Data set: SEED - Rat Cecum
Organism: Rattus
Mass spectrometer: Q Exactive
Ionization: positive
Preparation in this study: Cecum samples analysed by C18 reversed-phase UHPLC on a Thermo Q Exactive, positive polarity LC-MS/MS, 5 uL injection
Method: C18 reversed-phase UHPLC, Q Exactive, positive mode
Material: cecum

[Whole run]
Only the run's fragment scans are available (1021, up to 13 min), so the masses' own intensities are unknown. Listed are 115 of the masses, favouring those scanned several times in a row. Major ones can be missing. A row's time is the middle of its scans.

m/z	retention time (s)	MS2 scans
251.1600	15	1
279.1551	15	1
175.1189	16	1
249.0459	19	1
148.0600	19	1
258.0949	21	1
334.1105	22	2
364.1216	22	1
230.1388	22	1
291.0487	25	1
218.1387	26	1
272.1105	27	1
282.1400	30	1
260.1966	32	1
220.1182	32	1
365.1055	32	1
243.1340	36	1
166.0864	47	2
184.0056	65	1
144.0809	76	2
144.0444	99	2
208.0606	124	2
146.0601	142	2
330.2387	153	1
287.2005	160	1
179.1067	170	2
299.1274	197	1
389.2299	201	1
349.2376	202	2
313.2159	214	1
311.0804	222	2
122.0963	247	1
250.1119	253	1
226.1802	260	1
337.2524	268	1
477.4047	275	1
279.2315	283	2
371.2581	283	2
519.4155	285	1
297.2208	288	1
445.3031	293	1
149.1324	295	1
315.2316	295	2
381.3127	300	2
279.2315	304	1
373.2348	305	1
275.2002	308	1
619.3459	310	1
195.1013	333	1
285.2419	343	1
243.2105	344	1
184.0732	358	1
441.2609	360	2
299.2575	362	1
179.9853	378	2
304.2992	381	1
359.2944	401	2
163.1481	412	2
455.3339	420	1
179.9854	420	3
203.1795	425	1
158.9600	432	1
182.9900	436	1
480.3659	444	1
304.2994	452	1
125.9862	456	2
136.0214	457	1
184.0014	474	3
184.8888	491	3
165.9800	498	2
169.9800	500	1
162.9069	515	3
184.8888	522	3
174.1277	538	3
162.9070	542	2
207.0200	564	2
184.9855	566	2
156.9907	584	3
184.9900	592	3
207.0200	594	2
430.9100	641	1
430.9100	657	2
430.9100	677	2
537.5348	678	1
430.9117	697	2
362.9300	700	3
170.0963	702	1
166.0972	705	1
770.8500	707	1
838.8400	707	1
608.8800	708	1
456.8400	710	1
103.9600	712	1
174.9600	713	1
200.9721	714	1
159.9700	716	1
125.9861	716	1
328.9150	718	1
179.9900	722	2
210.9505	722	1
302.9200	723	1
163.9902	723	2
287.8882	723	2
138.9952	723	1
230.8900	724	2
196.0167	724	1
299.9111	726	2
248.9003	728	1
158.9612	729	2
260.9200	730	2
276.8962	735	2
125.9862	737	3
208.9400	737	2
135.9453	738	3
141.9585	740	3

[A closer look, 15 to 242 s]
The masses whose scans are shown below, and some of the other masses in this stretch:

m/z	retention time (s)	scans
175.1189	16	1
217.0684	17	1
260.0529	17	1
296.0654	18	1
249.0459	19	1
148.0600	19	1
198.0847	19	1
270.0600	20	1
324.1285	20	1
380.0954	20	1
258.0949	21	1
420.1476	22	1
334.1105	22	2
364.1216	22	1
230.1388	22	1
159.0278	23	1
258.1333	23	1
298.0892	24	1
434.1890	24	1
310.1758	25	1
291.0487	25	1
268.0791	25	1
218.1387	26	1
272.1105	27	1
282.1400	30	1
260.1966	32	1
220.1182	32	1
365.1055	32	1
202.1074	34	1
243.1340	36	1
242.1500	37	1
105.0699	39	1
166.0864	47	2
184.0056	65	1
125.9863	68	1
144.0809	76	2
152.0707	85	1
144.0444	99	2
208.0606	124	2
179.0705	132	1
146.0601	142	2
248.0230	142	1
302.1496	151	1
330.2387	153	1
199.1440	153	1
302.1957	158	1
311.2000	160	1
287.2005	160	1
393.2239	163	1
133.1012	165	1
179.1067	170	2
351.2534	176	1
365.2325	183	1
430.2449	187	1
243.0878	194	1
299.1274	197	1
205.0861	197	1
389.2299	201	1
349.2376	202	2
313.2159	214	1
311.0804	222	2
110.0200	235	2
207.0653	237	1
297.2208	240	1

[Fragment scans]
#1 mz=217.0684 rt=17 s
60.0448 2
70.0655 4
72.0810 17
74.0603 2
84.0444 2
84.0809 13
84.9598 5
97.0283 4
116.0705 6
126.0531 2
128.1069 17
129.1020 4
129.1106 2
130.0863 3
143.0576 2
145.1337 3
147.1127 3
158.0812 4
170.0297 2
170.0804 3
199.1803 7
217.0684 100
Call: Small ions: 84.0444 C4H6NO+, 74.0603 C3H8NO+, 70.0655 C4H8N+, 60.0448 C2H6NO+. Formula: undetermined. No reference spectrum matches.

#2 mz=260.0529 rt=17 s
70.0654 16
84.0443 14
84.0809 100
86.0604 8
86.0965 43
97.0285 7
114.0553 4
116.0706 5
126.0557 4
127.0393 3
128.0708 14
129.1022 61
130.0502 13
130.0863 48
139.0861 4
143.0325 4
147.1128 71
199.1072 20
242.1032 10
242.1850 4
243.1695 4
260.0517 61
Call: Ion formula probably C6H15NO8P+. The call may need more than this one scan.
Possible structures for C6H14NO8P [M+H]+ (probability): glycero-3-phosphoserine, NC(COP(=O)(O)OCC(O)CO)C(=O)O, p=0.46; not listed, p=0.54
Annotated peaks: 70.0654: C4H8N+; 84.0443: C4H6NO+; 84.0809: C5H10N+; 86.0604: C4H8NO+; 86.0965: C5H12N+; 97.0285: C5H5O2+; 114.0553: C5H8NO2+; 116.0706: C5H10NO2+; 128.0708: C6H10NO2+; 130.0502: C5H8NO3+; 130.0863: C6H12NO2+; 260.0517: precursor

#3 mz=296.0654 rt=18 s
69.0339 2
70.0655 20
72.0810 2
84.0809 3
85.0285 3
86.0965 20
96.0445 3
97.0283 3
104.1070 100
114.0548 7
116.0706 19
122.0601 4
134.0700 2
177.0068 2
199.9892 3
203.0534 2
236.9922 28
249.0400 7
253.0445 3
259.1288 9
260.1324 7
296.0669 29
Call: [M+K]+ of C8H20NO6P, probably Glycero-3-phosphocholine, C[N+](C)(C)CCOP(=O)([O-])OCC(O)CO.
Possible structures for C8H20NO6P [M+K]+ (probability): Glycero-3-phosphocholine, C[N+](C)(C)CCOP(=O)([O-])OCC(O)CO, p=0.88; not listed, p=0.12
Annotated peaks: 70.0655: C4H8N+; 86.0965: C5H12N+; 104.1070: C5H14NO+ choline; 114.0548: C5H8NO2+; 116.0706: C5H10NO2+; 122.0601: C7H8NO+; 236.9922: C5H11KO6P+ from *CCOP(=O)([O-])OCC(O)CO; 296.0669: precursor

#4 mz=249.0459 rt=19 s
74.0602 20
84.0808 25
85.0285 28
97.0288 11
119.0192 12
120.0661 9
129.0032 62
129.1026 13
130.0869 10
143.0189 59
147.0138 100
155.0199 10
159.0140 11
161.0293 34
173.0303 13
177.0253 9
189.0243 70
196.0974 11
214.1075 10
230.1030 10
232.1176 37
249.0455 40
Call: Neutral losses: C2H4O2 to 189.0243. Formula: undetermined. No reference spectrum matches.

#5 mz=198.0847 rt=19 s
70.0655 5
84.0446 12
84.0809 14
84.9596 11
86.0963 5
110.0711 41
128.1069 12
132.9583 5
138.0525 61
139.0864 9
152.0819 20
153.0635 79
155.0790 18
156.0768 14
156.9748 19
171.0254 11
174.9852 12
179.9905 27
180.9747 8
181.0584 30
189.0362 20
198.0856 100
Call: [M+Na]+ of C6H13N3O3, probably Citrulline, NC(=O)NCCCC(N)C(=O)O. Likely class: Carboxylic acids and derivatives. This scan alone may not settle the call.
Possible structures for C6H13N3O3 [M+Na]+ (probability): Citrulline, NC(=O)NCCCC(N)C(=O)O, p=0.81; not listed, p=0.19
Annotated peaks: 70.0655: C4H8N+; 84.0446: C4H6NO+; 84.0809: C5H10N+; 86.0963: C5H12N+; 110.0711: C5H8N3+; 138.0525: C5H9NNaO2+ (CH4N2O lost); 153.0635: C5H10N2NaO2+ (CH3NO lost); 155.0790: C5H12N2NaO2+ (HNCO lost); 156.0768: C6H10N3O2+; 181.0584: C6H10N2NaO3+ (NH3 lost); 198.0856: precursor

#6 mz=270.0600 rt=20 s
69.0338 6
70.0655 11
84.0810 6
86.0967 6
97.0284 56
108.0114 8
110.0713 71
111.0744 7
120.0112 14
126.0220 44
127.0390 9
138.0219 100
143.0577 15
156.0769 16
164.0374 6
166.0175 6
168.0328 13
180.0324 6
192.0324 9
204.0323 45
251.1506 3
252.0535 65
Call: Small ions: 127.0390 C6H7O3+, 97.0284 C5H5O2+, 86.0967 C5H12N+, 84.0810 C5H10N+, 70.0655 C4H8N+, 69.0338 C4H5O+. Formula: undetermined. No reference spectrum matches.

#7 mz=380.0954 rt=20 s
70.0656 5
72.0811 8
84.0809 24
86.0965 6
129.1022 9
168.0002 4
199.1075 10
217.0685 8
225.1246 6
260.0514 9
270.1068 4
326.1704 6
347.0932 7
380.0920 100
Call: Small ions: 129.1022 C6H13N2O+, 86.0965 C5H12N+, 84.0809 C5H10N+, 72.0811 C4H10N+, 70.0656 C4H8N+. Formula: undetermined. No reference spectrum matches.

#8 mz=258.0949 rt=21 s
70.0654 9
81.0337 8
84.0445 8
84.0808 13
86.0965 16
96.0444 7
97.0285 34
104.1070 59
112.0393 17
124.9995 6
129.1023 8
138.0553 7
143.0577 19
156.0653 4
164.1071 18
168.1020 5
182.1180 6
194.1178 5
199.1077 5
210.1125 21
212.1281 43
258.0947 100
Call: [M+Na]+ of C9H17NO6; a weak lead is Methyl 2-acetamido-2-deoxy-glucopyranoside, COC1OC(CO)C(O)C(O)C1NC(C)=O or something close to it. This ion alone may not settle the call.
Annotated peaks: 70.0654: C4H8N+; 81.0337: C5H5O+; 84.0445: C4H6NO+; 84.0808: C5H10N+; 86.0965: C5H12N+; 96.0444: C5H6NO+; 97.0285: C5H5O2+; 104.1070: C5H14NO+; 112.0393: C5H6NO2+; 138.0553: C7H8NO2+; 156.0653: C7H10NO3+; 258.0947: precursor

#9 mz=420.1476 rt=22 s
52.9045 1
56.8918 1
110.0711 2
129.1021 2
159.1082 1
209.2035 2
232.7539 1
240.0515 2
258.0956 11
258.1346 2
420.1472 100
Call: Likely formula C15H27NO11 ([M+Na]+, ion C15H27NNaO11+). This scan alone may not settle the call.
Annotated peaks: 258.0956: C9H17NNaO6+; 258.1346: C12H20NO5+; 420.1472: precursor

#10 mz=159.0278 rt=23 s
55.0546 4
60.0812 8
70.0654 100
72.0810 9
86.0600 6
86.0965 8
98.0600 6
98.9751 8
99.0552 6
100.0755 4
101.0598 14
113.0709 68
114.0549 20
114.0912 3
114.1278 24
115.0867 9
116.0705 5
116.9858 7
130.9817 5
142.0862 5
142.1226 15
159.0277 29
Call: The ion is C5H4N4NaO+. Possibly formed in the source. Some main peaks are unassigned, so the spectrum may be mixed.

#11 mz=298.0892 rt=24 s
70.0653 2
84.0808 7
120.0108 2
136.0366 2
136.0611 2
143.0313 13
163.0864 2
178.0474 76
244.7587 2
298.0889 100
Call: Ion formula probably C11H17NNaO7+. This scan alone may not settle the call.
Possible structures for C11H17NO7 [M+Na]+ (probability): CC(O)=NC1C2OCC(O2)C(O)C1OC(C)C(=O)O, p=0.10; CC(=O)NC1C2COC(O2)C(O)C1OC(C)C(=O)O, p=0.03; not listed, p=0.87
Annotated peaks: 84.0808: C5H10N+; 143.0313: C4H8NaO4+; 178.0474: C7H9NNaO3+; 298.0889: precursor

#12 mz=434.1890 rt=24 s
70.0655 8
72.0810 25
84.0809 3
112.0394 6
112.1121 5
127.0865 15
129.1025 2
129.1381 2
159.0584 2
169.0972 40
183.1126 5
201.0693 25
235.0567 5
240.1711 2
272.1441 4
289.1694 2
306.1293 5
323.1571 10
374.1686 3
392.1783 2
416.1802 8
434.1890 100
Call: Likely formula C17H31N5O4S2 ([M+H]+, ion C17H32N5O4S2+).
Annotated peaks: 70.0655: C4H8N+; 72.0810: C4H10N+; 84.0809: C5H10N+; 112.0394: C5H6NO2+; 112.1121: C7H14N+; 127.0865: C6H11N2O+; 129.1025: C6H13N2O+; 129.1381: C7H17N2+; 159.0584: C6H11N2OS+; 169.0972: C8H13N2O2+; 183.1126: C9H15N2O2+; 240.1711: C12H22N3O2+; 289.1694: C12H25N4O2S+; 323.1571: C12H27N4O2S2+; 374.1686: C15H28N5O2S2+ (C2H4O2 lost); 392.1783: C15H30N5O3S2+ (C2H2O lost); 434.1890: precursor

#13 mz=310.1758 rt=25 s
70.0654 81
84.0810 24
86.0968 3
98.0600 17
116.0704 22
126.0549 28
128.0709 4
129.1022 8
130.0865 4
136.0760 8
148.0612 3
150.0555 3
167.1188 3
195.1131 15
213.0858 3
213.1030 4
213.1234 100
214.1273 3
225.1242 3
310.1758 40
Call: Likely Pro-Pro-Pro, O=C(O)C1CCCN1C(=O)C1CCCN1C(=O)C1CCCN1 or a close isomer (C15H23N3O4, [M+H]+).
Annotated peaks: 70.0654: C4H8N+; 84.0810: C5H10N+; 98.0600: C5H8NO+; 116.0704: C5H10NO2+; 126.0549: C6H8NO2+; 129.1022: C6H13N2O+; 136.0760: C8H10NO+; 195.1131: C10H15N2O2+; 213.1234: C10H17N2O3+ (C5H7NO lost); 310.1758: precursor

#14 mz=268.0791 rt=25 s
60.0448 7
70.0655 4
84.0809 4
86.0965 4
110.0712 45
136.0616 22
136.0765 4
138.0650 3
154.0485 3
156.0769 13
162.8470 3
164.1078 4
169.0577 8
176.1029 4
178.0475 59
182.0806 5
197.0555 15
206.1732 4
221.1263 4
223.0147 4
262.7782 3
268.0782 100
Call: Small ions: 156.0769 C6H10N3O2+, 136.0616 C5H6N5+, 110.0712 C5H8N3+, 86.0965 C5H12N+, 84.0809 C5H10N+, 70.0655 C4H8N+, 60.0448 C2H6NO+. Formula: undetermined. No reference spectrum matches.

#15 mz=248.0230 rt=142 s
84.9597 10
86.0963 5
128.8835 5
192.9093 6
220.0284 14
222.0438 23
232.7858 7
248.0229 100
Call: Neutral losses: CO to 220.0284. Formula: undetermined. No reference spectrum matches.

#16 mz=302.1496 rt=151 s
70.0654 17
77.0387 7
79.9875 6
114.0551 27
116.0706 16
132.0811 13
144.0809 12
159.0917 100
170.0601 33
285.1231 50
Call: [M+H]+ of C16H19N3O3. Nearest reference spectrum trp-pro, NC(Cc1c[nH]c2ccccc12)C(=O)N1CCCC1C(=O)O; the fit is partial, so an isomer is as likely.
Annotated peaks: 132.0811: C9H10N+; 144.0809: C10H10N+; 159.0917: C10H11N2+; 170.0601: C11H8NO+; 285.1231: C16H17N2O3+ (NH3 lost)

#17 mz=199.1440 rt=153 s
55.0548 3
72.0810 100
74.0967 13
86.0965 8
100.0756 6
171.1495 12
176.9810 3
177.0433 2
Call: The ion is C10H19N2O2+.
Possible structures (probability): 3,6-Diisopropylpiperazine-2,5-dione, CC(C)C1NC(=O)C(C(C)C)NC1=O as [M+H]+, p=0.18; 3-propan-2-yl-6-propylpiperazine-2,5-dione, CCCC1NC(=O)C(C(C)C)NC1=O as [M+H]+, p=0.04; Valylvaline, CC(C)C(N)C(=O)NC(C(=O)O)C(C)C as [M+H-H2O]+, p=0.04; not listed, p=0.74
Annotated peaks: 72.0810: C4H10N+; 74.0967: C4H12N+; 86.0965: C5H12N+; 100.0756: C5H10NO+ (C5H9NO lost); 171.1495: C9H19N2O+ (CO lost)

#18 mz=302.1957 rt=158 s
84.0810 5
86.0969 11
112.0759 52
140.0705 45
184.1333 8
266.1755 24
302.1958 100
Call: Ion formula probably C15H28NO5+.
Annotated peaks: 84.0810: C5H10N+; 86.0969: C5H12N+; 112.0759: C6H10NO+; 140.0705: C7H10NO2+; 184.1333: C10H18NO2+; 266.1755: C15H24NO3+ (2 H2O lost); 302.1958: precursor

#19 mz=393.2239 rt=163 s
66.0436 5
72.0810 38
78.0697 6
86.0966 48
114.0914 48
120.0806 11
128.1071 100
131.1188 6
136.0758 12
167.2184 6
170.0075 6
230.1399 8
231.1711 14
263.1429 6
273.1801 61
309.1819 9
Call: Likely formula C17H32N2O8 ([M+H]+, ion C17H33N2O8+).
Annotated peaks: 72.0810: C4H10N+; 86.0966: C5H12N+; 114.0914: C6H12NO+; 120.0806: C8H10N+; 128.1071: C7H14NO+; 131.1188: C6H15N2O+; 136.0758: C8H10NO+; 170.0075: C6H4NO5+; 231.1711: C11H23N2O3+; 273.1801: C13H25N2O4+; 309.1819: C16H25N2O4+

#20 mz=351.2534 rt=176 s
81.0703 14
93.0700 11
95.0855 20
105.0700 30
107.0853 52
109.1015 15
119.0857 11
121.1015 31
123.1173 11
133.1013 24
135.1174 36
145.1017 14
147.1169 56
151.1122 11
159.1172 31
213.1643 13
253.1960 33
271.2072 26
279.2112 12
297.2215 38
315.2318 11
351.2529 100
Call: Neutral losses: 2 H2O to 315.2318, 3 H2O to 297.2215. Small ions: 159.1172 C12H15+, 151.1122 C10H15O+, 147.1169 C11H15+, 145.1017 C11H13+, 133.1013 C10H13+, 123.1173 C9H15+, 121.1015 C9H13+, 119.0857 C9H11+, 109.1015 C8H13+, 107.0853 C8H11+, 105.0700 C8H9+, 95.0855 C7H11+, 93.0700 C7H9+, 81.0703 C6H9+. Formula: undetermined. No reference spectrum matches.

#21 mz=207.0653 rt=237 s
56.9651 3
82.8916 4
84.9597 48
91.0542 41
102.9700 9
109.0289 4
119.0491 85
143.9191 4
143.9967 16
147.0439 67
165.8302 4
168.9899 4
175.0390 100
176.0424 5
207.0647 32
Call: [M+H-H2O]+ of C11H12O5; best candidate, uncertain: Sinapic acid, COc1cc(C=CC(=O)O)cc(OC)c1O.
Possible structures for C11H12O5 [M+H-H2O]+ (probability): Sinapic acid, COc1cc(C=CC(=O)O)cc(OC)c1O, p=0.64; not listed, p=0.36
Annotated peaks: 91.0542: C7H7+; 109.0289: C6H5O2+ (C5H6O2 lost); 119.0491: C8H7O+ (C3H4O3 lost); 147.0439: C9H7O2+ (C2H4O2 lost); 175.0390: C10H7O3+ (CH4O lost); 207.0647: precursor

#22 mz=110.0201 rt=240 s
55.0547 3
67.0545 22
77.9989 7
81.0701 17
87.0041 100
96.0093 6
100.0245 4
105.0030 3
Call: Likely inorganic or metal-containing ion. This scan alone may not settle the call.

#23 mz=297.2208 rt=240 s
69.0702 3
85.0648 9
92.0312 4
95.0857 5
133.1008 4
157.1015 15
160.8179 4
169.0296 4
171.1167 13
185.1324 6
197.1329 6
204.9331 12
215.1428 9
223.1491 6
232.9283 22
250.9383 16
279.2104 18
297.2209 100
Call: The ion is C21H29O+. This scan alone may not settle the call.
Possible structures (probability): Alfaxalone, CC(=O)C1CCC2C3CCC4CC(O)CCC4(C)C3C(=O)CC12C as [M+H-2H2O]+, p=0.21; CC(O)C1CCC2C3=CC=C4CC(O)CC(O)C4(C)C3CCC21C as [M+H-2H2O]+, p=0.14; CC(O)C1=CCC2C3CC=C4C(O)C(O)CCC4(C)C3CCC12C as [M+H-2H2O]+, p=0.07; 16-Dehydropregnenolone, CC(=O)C1=CCC2C3CC=C4CC(O)CCC4(C)C3CCC12C as [M+H-H2O]+, p=0.06; CC(=O)C1CCC2C3=CC=C4C=CCCC4(C)C3CCC12C as [M+H]+, p=0.05; not listed, p=0.47
Annotated peaks: 69.0702: C5H9+; 85.0648: C5H9O+; 95.0857: C7H11+; 133.1008: C10H13+; 157.1015: C12H13+; 171.1167: C13H15+; 185.1324: C14H17+; 197.1329: C15H17+; 215.1428: C15H19O+ (C6H10 lost); 223.1491: C17H19+ (C4H10O lost); 279.2104: C21H27+ (H2O lost); 297.2209: precursor

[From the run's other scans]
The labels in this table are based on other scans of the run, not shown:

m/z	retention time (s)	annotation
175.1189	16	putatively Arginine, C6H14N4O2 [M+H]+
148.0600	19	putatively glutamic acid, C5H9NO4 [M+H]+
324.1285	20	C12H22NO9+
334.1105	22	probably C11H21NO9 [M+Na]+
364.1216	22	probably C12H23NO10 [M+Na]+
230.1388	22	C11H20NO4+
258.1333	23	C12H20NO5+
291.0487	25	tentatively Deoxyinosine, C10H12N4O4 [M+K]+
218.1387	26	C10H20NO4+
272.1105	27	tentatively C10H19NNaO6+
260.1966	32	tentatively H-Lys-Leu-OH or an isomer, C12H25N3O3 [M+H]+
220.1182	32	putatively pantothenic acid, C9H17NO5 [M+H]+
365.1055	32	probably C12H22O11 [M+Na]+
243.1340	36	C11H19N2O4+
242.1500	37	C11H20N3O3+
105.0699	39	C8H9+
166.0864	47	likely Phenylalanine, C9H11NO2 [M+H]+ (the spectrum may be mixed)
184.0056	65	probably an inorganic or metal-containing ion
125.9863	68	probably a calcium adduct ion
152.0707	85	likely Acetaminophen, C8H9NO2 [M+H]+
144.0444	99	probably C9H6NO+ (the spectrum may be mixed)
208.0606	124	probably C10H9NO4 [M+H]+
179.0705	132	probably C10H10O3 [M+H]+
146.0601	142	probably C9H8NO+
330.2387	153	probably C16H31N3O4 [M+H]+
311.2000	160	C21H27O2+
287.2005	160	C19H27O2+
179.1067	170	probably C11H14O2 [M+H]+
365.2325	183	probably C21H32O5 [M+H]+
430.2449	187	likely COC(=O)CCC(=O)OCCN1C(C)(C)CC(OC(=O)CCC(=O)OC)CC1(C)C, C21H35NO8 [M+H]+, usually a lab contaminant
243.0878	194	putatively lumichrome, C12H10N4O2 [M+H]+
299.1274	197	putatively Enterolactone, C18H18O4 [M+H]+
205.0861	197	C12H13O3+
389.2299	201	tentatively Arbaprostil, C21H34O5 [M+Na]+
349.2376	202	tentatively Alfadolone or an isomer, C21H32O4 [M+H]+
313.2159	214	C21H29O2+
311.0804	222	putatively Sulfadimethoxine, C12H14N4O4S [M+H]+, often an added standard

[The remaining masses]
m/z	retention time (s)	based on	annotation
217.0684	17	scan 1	unknown
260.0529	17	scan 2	tentatively C6H15NO8P+
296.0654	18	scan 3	likely Glycero-3-phosphocholine, C8H20NO6P [M+K]+
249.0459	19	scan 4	unknown
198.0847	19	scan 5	likely Citrulline, C6H13N3O3 [M+Na]+
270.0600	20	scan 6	unknown
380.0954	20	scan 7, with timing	probably [M+K]+ of the molecule that gives 364.1216 (C12H23NO10)
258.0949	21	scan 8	tentatively Methyl 2-acetamido-2-deoxy-glucopyranoside or an isomer, C9H17NO6 [M+Na]+
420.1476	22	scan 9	probably C15H27NO11 [M+Na]+
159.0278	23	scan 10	probably C5H4N4NaO+ (the spectrum may be mixed)
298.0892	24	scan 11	tentatively C11H17NNaO7+
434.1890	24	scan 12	probably C17H31N5O4S2 [M+H]+
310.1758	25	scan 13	likely Pro-Pro-Pro or an isomer, C15H23N3O4 [M+H]+
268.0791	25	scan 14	unknown
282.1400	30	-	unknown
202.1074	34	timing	probably [M+H-H2O]+ of the molecule that gives 220.1182 (putatively pantothenic acid)
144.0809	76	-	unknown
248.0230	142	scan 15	unknown
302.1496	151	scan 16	tentatively trp-pro or an isomer, C16H19N3O3 [M+H]+
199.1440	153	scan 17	C10H19N2O2+
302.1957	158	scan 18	tentatively C15H28NO5+
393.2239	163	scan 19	probably C17H32N2O8 [M+H]+
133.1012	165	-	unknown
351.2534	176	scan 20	unknown
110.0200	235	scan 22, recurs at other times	probably an inorganic or metal-containing ion (perhaps background, or a peak's tail)
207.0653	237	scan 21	tentatively Sinapic acid, C11H12O5 [M+H-H2O]+
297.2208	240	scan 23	probably C21H29O+

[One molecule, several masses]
- At 22 s, 2 masses probably come from one molecule, C12H23NO10: 364.1216 [M+Na]+ and 380.0954 [M+K]+.
- At 32 s, 2 masses probably come from one molecule, putatively pantothenic acid (C9H17NO5): 220.1182 [M+H]+ and 202.1074 [M+H-H2O]+.